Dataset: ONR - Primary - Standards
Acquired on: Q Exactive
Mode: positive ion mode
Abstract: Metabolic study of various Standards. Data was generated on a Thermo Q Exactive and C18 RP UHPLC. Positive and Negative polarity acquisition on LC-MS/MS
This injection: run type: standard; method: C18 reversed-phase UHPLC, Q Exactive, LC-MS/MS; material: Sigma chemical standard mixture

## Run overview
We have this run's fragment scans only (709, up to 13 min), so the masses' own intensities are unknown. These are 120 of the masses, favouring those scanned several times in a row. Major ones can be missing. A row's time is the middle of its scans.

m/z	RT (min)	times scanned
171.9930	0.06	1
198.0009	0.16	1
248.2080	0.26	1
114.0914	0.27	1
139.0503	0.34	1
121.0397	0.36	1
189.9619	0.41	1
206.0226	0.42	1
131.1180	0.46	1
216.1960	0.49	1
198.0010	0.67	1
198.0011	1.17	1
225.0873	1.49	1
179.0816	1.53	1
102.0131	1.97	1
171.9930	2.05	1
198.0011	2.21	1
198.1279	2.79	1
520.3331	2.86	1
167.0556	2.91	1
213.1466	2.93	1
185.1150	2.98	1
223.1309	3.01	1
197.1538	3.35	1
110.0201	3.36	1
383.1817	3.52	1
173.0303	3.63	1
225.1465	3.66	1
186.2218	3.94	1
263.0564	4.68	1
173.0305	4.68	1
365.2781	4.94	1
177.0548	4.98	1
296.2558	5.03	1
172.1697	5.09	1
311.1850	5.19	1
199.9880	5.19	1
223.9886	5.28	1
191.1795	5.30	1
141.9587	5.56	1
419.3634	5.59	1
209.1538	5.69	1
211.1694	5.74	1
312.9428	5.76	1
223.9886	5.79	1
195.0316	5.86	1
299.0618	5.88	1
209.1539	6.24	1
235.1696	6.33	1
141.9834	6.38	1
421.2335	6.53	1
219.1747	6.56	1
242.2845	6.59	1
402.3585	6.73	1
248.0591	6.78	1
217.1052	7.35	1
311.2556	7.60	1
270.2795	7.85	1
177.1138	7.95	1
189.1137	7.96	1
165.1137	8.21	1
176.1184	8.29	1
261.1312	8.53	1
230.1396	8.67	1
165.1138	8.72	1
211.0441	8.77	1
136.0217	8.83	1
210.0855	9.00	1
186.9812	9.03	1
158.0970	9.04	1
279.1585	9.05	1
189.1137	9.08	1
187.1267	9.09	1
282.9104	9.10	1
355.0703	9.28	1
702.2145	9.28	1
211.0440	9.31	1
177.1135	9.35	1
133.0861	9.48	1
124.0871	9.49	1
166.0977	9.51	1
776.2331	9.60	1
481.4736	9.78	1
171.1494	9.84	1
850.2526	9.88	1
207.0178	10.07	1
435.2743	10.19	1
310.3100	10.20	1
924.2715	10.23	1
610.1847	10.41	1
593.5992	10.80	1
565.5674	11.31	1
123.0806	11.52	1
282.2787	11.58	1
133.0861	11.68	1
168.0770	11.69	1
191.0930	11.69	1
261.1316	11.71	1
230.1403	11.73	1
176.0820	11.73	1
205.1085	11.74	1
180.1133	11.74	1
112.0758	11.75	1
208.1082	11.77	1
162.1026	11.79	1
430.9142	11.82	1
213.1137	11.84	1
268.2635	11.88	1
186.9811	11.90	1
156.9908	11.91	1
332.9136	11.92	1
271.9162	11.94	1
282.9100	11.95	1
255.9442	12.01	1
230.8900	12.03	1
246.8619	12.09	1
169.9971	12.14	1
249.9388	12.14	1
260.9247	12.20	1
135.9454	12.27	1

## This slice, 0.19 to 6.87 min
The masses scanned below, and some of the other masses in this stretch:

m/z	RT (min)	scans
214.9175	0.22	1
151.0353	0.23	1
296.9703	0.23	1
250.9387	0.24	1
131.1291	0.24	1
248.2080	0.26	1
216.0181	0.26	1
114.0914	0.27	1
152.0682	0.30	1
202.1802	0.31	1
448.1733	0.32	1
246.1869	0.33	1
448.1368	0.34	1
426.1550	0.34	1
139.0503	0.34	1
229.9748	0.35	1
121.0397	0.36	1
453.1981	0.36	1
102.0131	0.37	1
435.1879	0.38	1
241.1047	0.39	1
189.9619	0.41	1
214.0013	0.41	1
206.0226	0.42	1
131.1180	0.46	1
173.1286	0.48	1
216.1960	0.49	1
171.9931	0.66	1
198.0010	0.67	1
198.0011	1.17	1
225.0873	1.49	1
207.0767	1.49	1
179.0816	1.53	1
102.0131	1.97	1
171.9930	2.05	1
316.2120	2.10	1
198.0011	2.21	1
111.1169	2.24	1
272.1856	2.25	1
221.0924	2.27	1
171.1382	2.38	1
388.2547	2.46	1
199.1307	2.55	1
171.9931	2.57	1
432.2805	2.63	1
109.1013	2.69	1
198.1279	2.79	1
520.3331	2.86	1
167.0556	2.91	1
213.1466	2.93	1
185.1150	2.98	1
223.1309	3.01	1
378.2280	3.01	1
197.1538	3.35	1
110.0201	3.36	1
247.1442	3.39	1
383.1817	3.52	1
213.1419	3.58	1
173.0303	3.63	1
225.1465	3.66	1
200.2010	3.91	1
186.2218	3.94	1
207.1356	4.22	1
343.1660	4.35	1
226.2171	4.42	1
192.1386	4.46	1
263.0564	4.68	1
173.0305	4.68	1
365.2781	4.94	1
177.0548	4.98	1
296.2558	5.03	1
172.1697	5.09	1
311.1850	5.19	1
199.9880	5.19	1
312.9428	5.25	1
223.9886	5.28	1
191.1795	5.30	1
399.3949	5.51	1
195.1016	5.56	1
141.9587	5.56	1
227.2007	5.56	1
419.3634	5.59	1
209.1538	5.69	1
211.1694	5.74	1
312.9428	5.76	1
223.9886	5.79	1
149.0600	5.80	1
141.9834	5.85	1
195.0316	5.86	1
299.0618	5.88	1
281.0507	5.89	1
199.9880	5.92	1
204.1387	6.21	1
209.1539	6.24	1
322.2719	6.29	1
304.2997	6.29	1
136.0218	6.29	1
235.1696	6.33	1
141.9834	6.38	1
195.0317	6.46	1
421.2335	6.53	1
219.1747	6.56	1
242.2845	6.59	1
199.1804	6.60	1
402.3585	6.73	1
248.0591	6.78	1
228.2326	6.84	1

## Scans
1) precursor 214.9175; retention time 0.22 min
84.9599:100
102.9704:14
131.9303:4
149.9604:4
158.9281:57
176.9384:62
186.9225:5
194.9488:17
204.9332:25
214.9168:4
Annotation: Reads as inorganic or metal-containing ion. Confidence 0.80.

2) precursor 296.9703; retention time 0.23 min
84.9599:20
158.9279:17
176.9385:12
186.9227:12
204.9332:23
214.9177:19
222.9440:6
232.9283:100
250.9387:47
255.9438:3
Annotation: Reads as inorganic or metal-containing ion. Confidence 0.80.

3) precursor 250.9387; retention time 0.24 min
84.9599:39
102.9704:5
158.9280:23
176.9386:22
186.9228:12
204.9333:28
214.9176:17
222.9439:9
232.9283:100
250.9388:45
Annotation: Reads as inorganic or metal-containing ion. Confidence 0.80.

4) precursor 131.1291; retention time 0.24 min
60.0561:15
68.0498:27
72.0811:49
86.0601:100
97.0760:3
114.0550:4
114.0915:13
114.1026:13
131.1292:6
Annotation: Best ion formula, uncertain: C5H15N4+. The call may need more than this one scan.

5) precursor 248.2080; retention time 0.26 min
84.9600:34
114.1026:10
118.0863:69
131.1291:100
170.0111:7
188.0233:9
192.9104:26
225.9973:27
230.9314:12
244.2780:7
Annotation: No formula scored well. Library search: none.

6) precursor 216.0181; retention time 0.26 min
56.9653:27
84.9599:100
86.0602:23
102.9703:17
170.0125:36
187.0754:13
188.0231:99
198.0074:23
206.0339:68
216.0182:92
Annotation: Losses from the precursor: H2O to 198.0074, CO to 188.0231, CH2O2 to 170.0125. No formula scored well. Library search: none.

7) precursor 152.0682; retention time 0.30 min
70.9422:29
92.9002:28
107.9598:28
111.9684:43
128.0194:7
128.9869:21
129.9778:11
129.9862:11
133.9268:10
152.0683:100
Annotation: Best ion formula, uncertain: C6H11NNaO2+. This ion alone may not settle the call. Some main peaks are unassigned, so the spectrum may be mixed.

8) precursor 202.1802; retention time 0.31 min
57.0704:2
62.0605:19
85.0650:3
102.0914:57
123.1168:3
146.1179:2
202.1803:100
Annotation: Likely 4-Hydroxy-1-(2-hydroxyethyl)-2,2,6,6-tetramethylpiperidine, CC1(C)CC(O)CC(C)(C)N1CCO (C11H23NO2, [M+H]+). Confidence 0.78. Class: Piperidines.
Possible structures for C11H23NO2 [M+H]+ (probability):
  78% 4-Hydroxy-1-(2-hydroxyethyl)-2,2,6,6-tetramethylpiperidine, CC1(C)CC(O)CC(C)(C)N1CCO
  4% 1-(2-hydroxyethyl)-2,2,5,6-tetramethylpiperidin-4-ol, CC1C(O)CC(C)(C)N(CCO)C1C
  4% 1-(2-hydroxyethyl)-2,2,5,5-tetramethylpiperidin-4-ol, CC1(C)CN(CCO)C(C)(C)CC1O
  14% other
Fragment ions:
  62.0605 C2H8NO+
  85.0650 C5H9O+
  102.0914 C5H12NO+
  123.1168 C9H15+
  202.1803 C11H24NO2+ precursor

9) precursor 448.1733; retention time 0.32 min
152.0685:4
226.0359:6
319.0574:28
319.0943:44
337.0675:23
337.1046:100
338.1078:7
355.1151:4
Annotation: Best ion formula, uncertain: C24H27NNaO6+. Confidence 0.64.
Fragment ions:
  226.0359 C9H8NO6+
  319.0574 C17H12NaO5+
  319.0943 C18H16NaO4+
  337.0675 C17H14NaO6+
  337.1046 C18H18NaO5+
  355.1151 C18H20NaO6+

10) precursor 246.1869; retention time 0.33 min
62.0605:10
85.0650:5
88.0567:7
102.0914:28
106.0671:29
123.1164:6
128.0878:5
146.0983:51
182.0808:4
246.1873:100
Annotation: No formula scored well. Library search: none.

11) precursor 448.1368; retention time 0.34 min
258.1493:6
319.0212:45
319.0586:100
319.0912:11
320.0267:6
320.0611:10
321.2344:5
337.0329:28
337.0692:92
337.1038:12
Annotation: Formula candidates: C21H26N3O4S2+ 0.69. Top candidate: [M+H]+ of C21H25N3O4S2. Under C21H26N3O4S2+: assigned ions: 337.1038 C16H21N2O2S2+, 337.0692 C15H17N2O3S2+, 337.0329 C14H13N2O4S2+, 319.0912 C19H15N2OS+, 319.0586 C15H15N2O2S2+, 319.0212 C14H11N2O3S2+, 258.1493 C16H20NO2+. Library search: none.

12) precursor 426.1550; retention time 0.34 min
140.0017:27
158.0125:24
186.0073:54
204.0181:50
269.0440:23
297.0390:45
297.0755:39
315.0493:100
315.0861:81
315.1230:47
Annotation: Formula candidates: C15H28N3O9S+ 0.62. Under C15H28N3O9S+: peaks explained: 315.1230 C10H23N2O7S+, 315.0861 C9H19N2O8S+, 315.0493 C8H15N2O9S+, 297.0755 C9H17N2O7S+, 297.0390 C8H13N2O8S+, 269.0440 C7H13N2O7S+, 204.0181 C3H10NO7S+, 186.0073 C3H8NO6S+, 158.0125 C2H8NO5S+, 140.0017 C2H6NO4S+. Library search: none.

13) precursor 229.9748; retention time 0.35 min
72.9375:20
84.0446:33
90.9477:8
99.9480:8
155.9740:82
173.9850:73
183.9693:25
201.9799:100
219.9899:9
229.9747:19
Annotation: Reads as inorganic or metal-containing ion. Confidence 0.80.

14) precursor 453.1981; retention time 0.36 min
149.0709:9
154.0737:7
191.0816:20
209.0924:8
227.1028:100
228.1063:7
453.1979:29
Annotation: Possibly a dimer of the ion at 227.1028. Formula candidates: C20H29N4O8+ 0.44. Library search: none.

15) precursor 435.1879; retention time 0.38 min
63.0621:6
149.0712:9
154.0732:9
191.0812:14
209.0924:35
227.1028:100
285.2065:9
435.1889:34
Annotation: Best ion formula, uncertain: C20H27N4O7+. Confidence 0.52.
Fragment ions:
  149.0712 C8H9N2O+
  191.0812 C10H11N2O2+
  209.0924 C10H13N2O3+
  227.1028 C10H15N2O4+
  285.2065 C17H25N4+
  435.1889 C20H27N4O7+ precursor

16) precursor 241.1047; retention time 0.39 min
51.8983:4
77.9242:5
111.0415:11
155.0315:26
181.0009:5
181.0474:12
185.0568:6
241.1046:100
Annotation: Best ion formula, uncertain: C10H18NaO5+. Confidence 0.73.
Fragment ions:
  111.0415 C4H8NaO2+
  155.0315 C5H8NaO4+
  181.0474 C7H10NaO4+
  241.1046 C10H18NaO5+ precursor

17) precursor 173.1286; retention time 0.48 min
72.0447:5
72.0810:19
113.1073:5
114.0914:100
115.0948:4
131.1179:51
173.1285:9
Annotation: [M+H]+ of N-(4-acetamidobutyl)acetamide (C8H16N2O2); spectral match. C(CCNC(C)=O)CNC(C)=O Isomers are not excluded. Class: Organic acids and derivatives > Carboxylic acids and derivatives.
Fragment ions:
  72.0447 C3H6NO+
  72.0810 C4H10N+
  113.1073 C6H13N2+
  114.0914 C6H12NO+ (*CCCCNC(C)=O)
  131.1179 C6H15N2O+
  173.1285 C8H17N2O2+ precursor

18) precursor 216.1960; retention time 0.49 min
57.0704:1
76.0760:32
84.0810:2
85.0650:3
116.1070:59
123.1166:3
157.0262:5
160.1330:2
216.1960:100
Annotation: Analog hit: 4-Hydroxy-1-(2-hydroxyethyl)-2,2,6,6-tetramethylpiperidine | CC1(C)CC(O)CC(C)(C)N1CCO | [M+H]+ | delta +14.0157 | +CH2. So [M+H]+ of C12H25NO2. The link is tentative.
Fragment ions:
  57.0704 C4H9+
  76.0760 C3H10NO+
  84.0810 C5H10N+
  85.0650 C5H9O+
  116.1070 C6H14NO+
  123.1166 C9H15+
  216.1960 C12H26NO2+ precursor

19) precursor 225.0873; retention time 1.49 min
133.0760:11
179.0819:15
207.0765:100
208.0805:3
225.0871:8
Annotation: Likely formula C10H12N2O4 ([M+H]+, ion C10H13N2O4+). Confidence 0.97.
Possible structures for C10H12N2O4 [M+H]+ (probability):
  28% 3-[5-(2-carboxyethyl)pyrazin-2-yl]propanoic acid, O=C(O)CCc1cnc(CCC(=O)O)cn1
  72% other
Fragment ions:
  133.0760 C8H9N2+
  179.0819 C9H11N2O2+
  207.0765 C10H11N2O3+
  225.0871 C10H13N2O4+ precursor

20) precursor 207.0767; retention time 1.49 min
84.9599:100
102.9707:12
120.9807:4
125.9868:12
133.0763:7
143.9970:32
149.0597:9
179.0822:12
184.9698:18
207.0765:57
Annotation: Ion formula C10H11N2O3+; adduct and structure open. This ion alone may not settle the call. Some main peaks are unassigned, so the spectrum may be mixed.

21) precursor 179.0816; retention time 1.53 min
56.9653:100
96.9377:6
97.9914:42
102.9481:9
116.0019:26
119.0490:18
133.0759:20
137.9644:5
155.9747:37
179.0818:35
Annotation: Best ion formula, uncertain: C9H11N2O2+. This ion alone may not settle the call.

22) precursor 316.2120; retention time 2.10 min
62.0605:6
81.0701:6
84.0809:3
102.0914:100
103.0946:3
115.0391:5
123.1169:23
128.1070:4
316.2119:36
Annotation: Likely formula C16H29NO5 ([M+H]+, ion C16H30NO5+). Confidence 0.92. Class: Fatty Acyls.
Possible structures for C16H29NO5 [M+H]+ (probability):
  11% COC(=O)CCC(=O)OCCN1C(C)(C)CC(O)CC1(C)C
  3% CC1(C)CC(OC(=O)CCCC(=O)O)CC(C)(C)N1CCO (in silico)
  3% COC(=O)CCC(=O)OC1CC(C)(C)N(CCO)C(C)(C)C1 (in silico)
  83% other
Fragment ions:
  62.0605 C2H8NO+
  81.0701 C6H9+
  102.0914 C5H12NO+
  115.0391 C5H7O3+
  123.1169 C9H15+
  128.1070 C7H14NO+
  316.2119 C16H30NO5+ precursor

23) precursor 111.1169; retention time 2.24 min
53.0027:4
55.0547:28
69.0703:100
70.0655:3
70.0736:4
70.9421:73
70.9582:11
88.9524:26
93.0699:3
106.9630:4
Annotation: Ion formula C8H15+; adduct and structure open. Confidence 1.00.
Fragment ions:
  55.0547 C4H7+
  69.0703 C5H9+

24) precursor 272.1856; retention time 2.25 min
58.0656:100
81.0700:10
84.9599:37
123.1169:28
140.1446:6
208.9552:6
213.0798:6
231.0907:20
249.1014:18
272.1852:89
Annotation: Likely formula C14H25NO4 ([M+H]+, ion C14H26NO4+). Confidence 0.99. Class: Fatty Acyls.
Possible structures for C14H25NO4 [M+H]+ (probability):
  43% CC1(C)CC(OC(=O)CCCC(=O)O)CC(C)(C)N1
  24% COC(=O)CCC(=O)OC1CC(C)(C)NC(C)(C)C1
  10% CC(CC(=O)OC1CC(C)(C)NC(C)(C)C1)C(=O)O
  23% other
Fragment ions:
  58.0656 C3H8N+
  81.0700 C6H9+
  123.1169 C9H15+
  272.1852 C14H26NO4+ precursor

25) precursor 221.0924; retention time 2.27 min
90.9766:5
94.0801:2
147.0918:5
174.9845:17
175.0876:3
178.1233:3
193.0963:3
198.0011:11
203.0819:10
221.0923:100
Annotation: Best ion formula, uncertain: C11H13N2O3+.

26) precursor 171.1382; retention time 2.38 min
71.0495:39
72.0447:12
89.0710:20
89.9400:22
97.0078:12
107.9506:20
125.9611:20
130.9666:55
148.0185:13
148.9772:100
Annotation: Ion formula C10H19O2+; adduct and structure open. Some main peaks are unassigned, so the spectrum may be mixed.

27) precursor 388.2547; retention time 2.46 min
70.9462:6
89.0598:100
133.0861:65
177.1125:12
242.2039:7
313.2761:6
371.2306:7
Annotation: Best structure, with high confidence: Octaethylene glycol, OCCOCCOCCOCCOCCOCCOCCOCCO (C16H34O9, [M+NH4]+). Confidence 0.90. Class: Organooxygen compounds.
Possible structures for C16H34O9 [M+NH4]+ (probability):
  90% Octaethylene glycol, OCCOCCOCCOCCOCCOCCOCCOCCO
  10% other
Fragment ions:
  89.0598 C4H9O2+ (*CCOCCO)
  133.0861 C6H13O3+ (*CCOCCOCCO)
  177.1125 C8H17O4+ (*CCOCCOCCOCCO)

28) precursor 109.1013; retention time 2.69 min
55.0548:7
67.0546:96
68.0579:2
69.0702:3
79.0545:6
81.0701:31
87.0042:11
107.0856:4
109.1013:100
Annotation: Ion formula C8H13+; adduct and structure open. Confidence 1.00.
Fragment ions:
  55.0548 C4H7+
  67.0546 C5H7+
  79.0545 C6H7+
  81.0701 C6H9+
  109.1013 C8H13+ precursor

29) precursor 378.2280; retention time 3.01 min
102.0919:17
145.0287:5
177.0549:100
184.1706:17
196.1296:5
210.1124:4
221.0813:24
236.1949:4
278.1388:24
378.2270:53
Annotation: Likely formula C21H31NO5 ([M+H]+, ion C21H32NO5+). Confidence 0.92. Class: Cinnamic acids and derivatives.
Possible structures for C21H31NO5 [M+H]+ (probability):
  19% COc1cc(C=CC(=O)OCCN2C(C)(C)CC(O)CC2(C)C)ccc1O (in silico)
  81% other
Fragment ions:
  102.0919 C5H12NO+
  145.0287 C9H5O2+
  177.0549 C10H9O3+
  184.1706 C11H22NO+
  210.1124 C11H16NO3+
  221.0813 C12H13O4+
  278.1388 C15H20NO4+
  378.2270 C21H32NO5+ precursor

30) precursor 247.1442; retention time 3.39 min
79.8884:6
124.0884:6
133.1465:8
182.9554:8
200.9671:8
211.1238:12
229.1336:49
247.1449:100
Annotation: Ion formula C14H19N2O2+; adduct and structure open. Confidence 0.98.
Fragment ions:
  211.1238 C14H15N2+
  229.1336 C14H17N2O+
  247.1449 C14H19N2O2+ precursor

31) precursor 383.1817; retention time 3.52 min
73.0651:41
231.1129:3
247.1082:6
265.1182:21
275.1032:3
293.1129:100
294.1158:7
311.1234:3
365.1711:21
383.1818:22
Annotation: Best ion formula, uncertain: C18H27N2O7+. Confidence 0.61.
Fragment ions:
  73.0651 C4H9O+
  247.1082 C13H15N2O3+
  265.1182 C13H17N2O4+
  293.1129 C14H17N2O5+
  365.1711 C18H25N2O6+
  383.1818 C18H27N2O7+ precursor

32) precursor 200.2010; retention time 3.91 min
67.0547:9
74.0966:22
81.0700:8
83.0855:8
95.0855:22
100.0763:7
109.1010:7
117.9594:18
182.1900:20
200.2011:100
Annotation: Ion formula C12H26NO+; adduct and structure open. Confidence 0.99.
Fragment ions:
  67.0547 C5H7+
  74.0966 C4H12N+
  81.0700 C6H9+
  83.0855 C6H11+
  95.0855 C7H11+
  100.0763 C5H10NO+
  109.1010 C8H13+
  182.1900 C12H24N+
  200.2011 C12H26NO+ precursor

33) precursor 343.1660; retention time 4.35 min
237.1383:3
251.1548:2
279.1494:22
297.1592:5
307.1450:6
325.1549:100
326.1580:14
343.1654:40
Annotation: Likely formula C19H22N2O4 ([M+H]+, ion C19H23N2O4+). Confidence 0.95.
Possible structures for C19H22N2O4 [M+H]+ (probability):
  6% O=C(O)CC12CCCN3CCC4(O)c5ccccc5N(C(=O)CC1)C324 (in silico)
  4% Nc1ccc(Cc2ccc(N)c(CCC(=O)O)c2)cc1CCC(=O)O
  3% O=C(O)CC12CCCN3C(=O)CC4(c5ccccc5NC4CC1)C32O (in silico)
  87% other
Fragment ions:
  279.1494 C18H19N2O+
  297.1592 C18H21N2O2+
  307.1450 C19H19N2O2+
  325.1549 C19H21N2O3+
  343.1654 C19H23N2O4+ precursor

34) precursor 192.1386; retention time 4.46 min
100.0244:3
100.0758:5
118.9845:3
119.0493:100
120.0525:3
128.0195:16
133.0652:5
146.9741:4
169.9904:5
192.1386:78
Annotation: Ion formula C12H18NO+; adduct and structure open. Confidence 1.00. Class: Benzene and substituted derivatives.
Fragment ions:
  100.0758 C5H10NO+
  119.0493 C8H7O+
  133.0652 C9H9O+
  192.1386 C12H18NO+ precursor

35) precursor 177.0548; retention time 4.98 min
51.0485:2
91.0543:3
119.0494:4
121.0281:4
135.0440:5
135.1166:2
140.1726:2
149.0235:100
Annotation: Ion formula C10H9O3+; adduct and structure open. Confidence 0.96.
Fragment ions:
  119.0494 C8H7O+
  135.0440 C8H7O2+
  149.0235 C8H5O3+

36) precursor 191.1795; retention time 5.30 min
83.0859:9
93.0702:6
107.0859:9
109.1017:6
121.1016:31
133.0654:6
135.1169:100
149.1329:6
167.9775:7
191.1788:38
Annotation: Ion formula C14H23+; adduct and structure open. Confidence 1.00.
Fragment ions:
  83.0859 C6H11+
  93.0702 C7H9+
  107.0859 C8H11+
  109.1017 C8H13+
  121.1016 C9H13+
  135.1169 C10H15+
  149.1329 C11H17+
  191.1788 C14H23+ precursor

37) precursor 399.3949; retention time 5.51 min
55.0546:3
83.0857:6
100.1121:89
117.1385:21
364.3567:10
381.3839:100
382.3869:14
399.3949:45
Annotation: Likely formula C24H50N2O2 ([M+H]+, ion C24H51N2O2+). Confidence 0.99. Class: Fatty Acyls.
Fragment ions:
  83.0857 C6H11+
  100.1121 C6H14N+
  117.1385 C6H17N2+
  364.3567 C24H46NO+
  381.3839 C24H49N2O+
  399.3949 C24H51N2O2+ precursor

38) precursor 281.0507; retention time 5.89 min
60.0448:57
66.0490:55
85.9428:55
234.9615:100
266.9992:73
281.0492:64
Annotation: Reads as siloxane background ion. A better scan would help confirm this. Confidence 0.93.

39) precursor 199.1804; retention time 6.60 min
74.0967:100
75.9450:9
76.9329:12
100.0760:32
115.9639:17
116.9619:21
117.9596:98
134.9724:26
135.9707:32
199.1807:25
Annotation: Likely formula C11H22N2O ([M+H]+, ion C11H23N2O+). Some main peaks are unassigned, so the spectrum may be mixed.

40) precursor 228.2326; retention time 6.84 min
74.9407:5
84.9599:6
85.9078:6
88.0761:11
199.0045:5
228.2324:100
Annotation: Likely formula C14H29NO ([M+H]+, ion C14H30NO+).

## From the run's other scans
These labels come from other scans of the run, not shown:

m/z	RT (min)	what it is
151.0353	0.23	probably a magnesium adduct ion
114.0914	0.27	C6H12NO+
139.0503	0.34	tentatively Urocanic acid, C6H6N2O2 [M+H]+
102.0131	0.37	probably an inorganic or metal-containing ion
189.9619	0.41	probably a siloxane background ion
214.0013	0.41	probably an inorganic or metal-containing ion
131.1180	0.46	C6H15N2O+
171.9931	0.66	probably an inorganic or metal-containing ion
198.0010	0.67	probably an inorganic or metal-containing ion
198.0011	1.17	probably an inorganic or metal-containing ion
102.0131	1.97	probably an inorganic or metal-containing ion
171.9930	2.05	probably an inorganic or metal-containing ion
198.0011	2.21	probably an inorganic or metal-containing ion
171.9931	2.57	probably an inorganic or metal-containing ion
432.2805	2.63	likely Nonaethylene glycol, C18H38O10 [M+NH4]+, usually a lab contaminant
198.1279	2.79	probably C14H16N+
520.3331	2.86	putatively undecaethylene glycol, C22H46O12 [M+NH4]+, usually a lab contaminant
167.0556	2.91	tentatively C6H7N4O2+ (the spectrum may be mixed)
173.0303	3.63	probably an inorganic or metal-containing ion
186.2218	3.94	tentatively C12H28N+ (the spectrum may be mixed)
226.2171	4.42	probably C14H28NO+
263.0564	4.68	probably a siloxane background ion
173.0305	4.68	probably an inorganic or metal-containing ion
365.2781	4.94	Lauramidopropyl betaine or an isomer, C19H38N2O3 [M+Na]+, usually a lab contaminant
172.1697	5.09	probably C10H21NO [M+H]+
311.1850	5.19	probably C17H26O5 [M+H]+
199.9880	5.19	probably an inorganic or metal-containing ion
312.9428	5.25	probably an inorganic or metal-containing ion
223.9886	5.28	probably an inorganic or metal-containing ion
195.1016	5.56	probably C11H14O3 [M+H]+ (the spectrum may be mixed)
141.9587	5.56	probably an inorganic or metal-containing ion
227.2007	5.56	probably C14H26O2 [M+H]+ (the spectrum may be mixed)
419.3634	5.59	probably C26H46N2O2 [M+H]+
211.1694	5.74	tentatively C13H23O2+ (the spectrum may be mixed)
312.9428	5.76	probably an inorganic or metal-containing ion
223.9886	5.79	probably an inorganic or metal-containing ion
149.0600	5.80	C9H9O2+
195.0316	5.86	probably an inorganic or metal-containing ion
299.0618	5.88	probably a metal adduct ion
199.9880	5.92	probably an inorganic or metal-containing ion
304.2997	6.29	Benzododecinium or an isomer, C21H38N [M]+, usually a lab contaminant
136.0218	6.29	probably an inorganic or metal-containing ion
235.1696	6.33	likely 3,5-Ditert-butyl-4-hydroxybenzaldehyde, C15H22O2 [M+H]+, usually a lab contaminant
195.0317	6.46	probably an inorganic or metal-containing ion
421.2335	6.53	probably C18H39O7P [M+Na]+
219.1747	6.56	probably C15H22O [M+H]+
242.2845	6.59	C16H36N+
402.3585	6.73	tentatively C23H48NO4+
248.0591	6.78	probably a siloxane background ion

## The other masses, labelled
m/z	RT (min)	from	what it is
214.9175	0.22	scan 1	probably an inorganic or metal-containing ion
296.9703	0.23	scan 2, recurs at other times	probably an inorganic or metal-containing ion (perhaps background, or a peak's tail)
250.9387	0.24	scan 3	probably an inorganic or metal-containing ion
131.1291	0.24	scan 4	tentatively C5H15N4+
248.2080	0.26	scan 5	no label
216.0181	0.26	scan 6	no label
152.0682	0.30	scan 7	tentatively C6H11NNaO2+ (the spectrum may be mixed)
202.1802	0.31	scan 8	likely 4-Hydroxy-1-(2-hydroxyethyl)-2,2,6,6-tetramethylpiperidine, C11H23NO2 [M+H]+, usually a lab contaminant
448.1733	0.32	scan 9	tentatively C24H27NNaO6+
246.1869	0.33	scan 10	no label
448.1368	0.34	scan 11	no label
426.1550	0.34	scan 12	no label
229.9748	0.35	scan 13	probably an inorganic or metal-containing ion
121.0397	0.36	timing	probably [M+H-H2O]+ of the molecule that gives 139.0503 (tentatively Urocanic acid)
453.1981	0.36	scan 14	no label
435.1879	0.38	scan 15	tentatively C20H27N4O7+
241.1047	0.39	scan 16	tentatively C10H18NaO5+
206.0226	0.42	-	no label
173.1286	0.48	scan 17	putatively N-(4-acetamidobutyl)acetamide, C8H16N2O2 [M+H]+
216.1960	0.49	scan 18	probably C12H25NO2 [M+H]+
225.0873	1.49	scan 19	probably C10H12N2O4 [M+H]+
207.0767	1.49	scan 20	probably C10H11N2O3+ (the spectrum may be mixed)
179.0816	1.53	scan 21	tentatively C9H11N2O2+
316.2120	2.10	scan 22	probably C16H29NO5 [M+H]+
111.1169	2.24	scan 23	C8H15+
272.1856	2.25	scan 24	probably C14H25NO4 [M+H]+
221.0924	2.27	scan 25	tentatively C11H13N2O3+
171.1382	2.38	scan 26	probably C10H19O2+ (the spectrum may be mixed)
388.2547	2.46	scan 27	Octaethylene glycol, C16H34O9 [M+NH4]+, usually a lab contaminant
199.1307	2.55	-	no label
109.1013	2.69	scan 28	C8H13+
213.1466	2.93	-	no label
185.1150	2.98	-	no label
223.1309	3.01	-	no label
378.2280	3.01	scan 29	probably C21H31NO5 [M+H]+
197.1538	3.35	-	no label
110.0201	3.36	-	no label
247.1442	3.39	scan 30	C14H19N2O2+
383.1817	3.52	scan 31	tentatively C18H27N2O7+
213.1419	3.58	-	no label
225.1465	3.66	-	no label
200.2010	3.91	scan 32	C12H26NO+
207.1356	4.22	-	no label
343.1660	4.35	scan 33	probably C19H22N2O4 [M+H]+
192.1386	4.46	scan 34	C12H18NO+
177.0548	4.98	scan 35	C10H9O3+
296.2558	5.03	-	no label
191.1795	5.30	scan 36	C14H23+
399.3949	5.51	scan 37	probably C24H50N2O2 [M+H]+
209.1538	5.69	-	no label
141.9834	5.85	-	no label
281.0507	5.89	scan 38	probably a siloxane background ion
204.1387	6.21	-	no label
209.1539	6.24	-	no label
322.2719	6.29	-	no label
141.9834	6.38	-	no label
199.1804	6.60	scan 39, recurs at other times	probably C11H22N2O [M+H]+ (the spectrum may be mixed) (perhaps background, or a peak's tail)
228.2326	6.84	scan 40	probably C14H29NO [M+H]+

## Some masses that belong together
- At 0.34 min, 2 masses probably come from one molecule, tentatively Urocanic acid (C6H6N2O2): 139.0503 [M+H]+ and 121.0397 [M+H-H2O]+.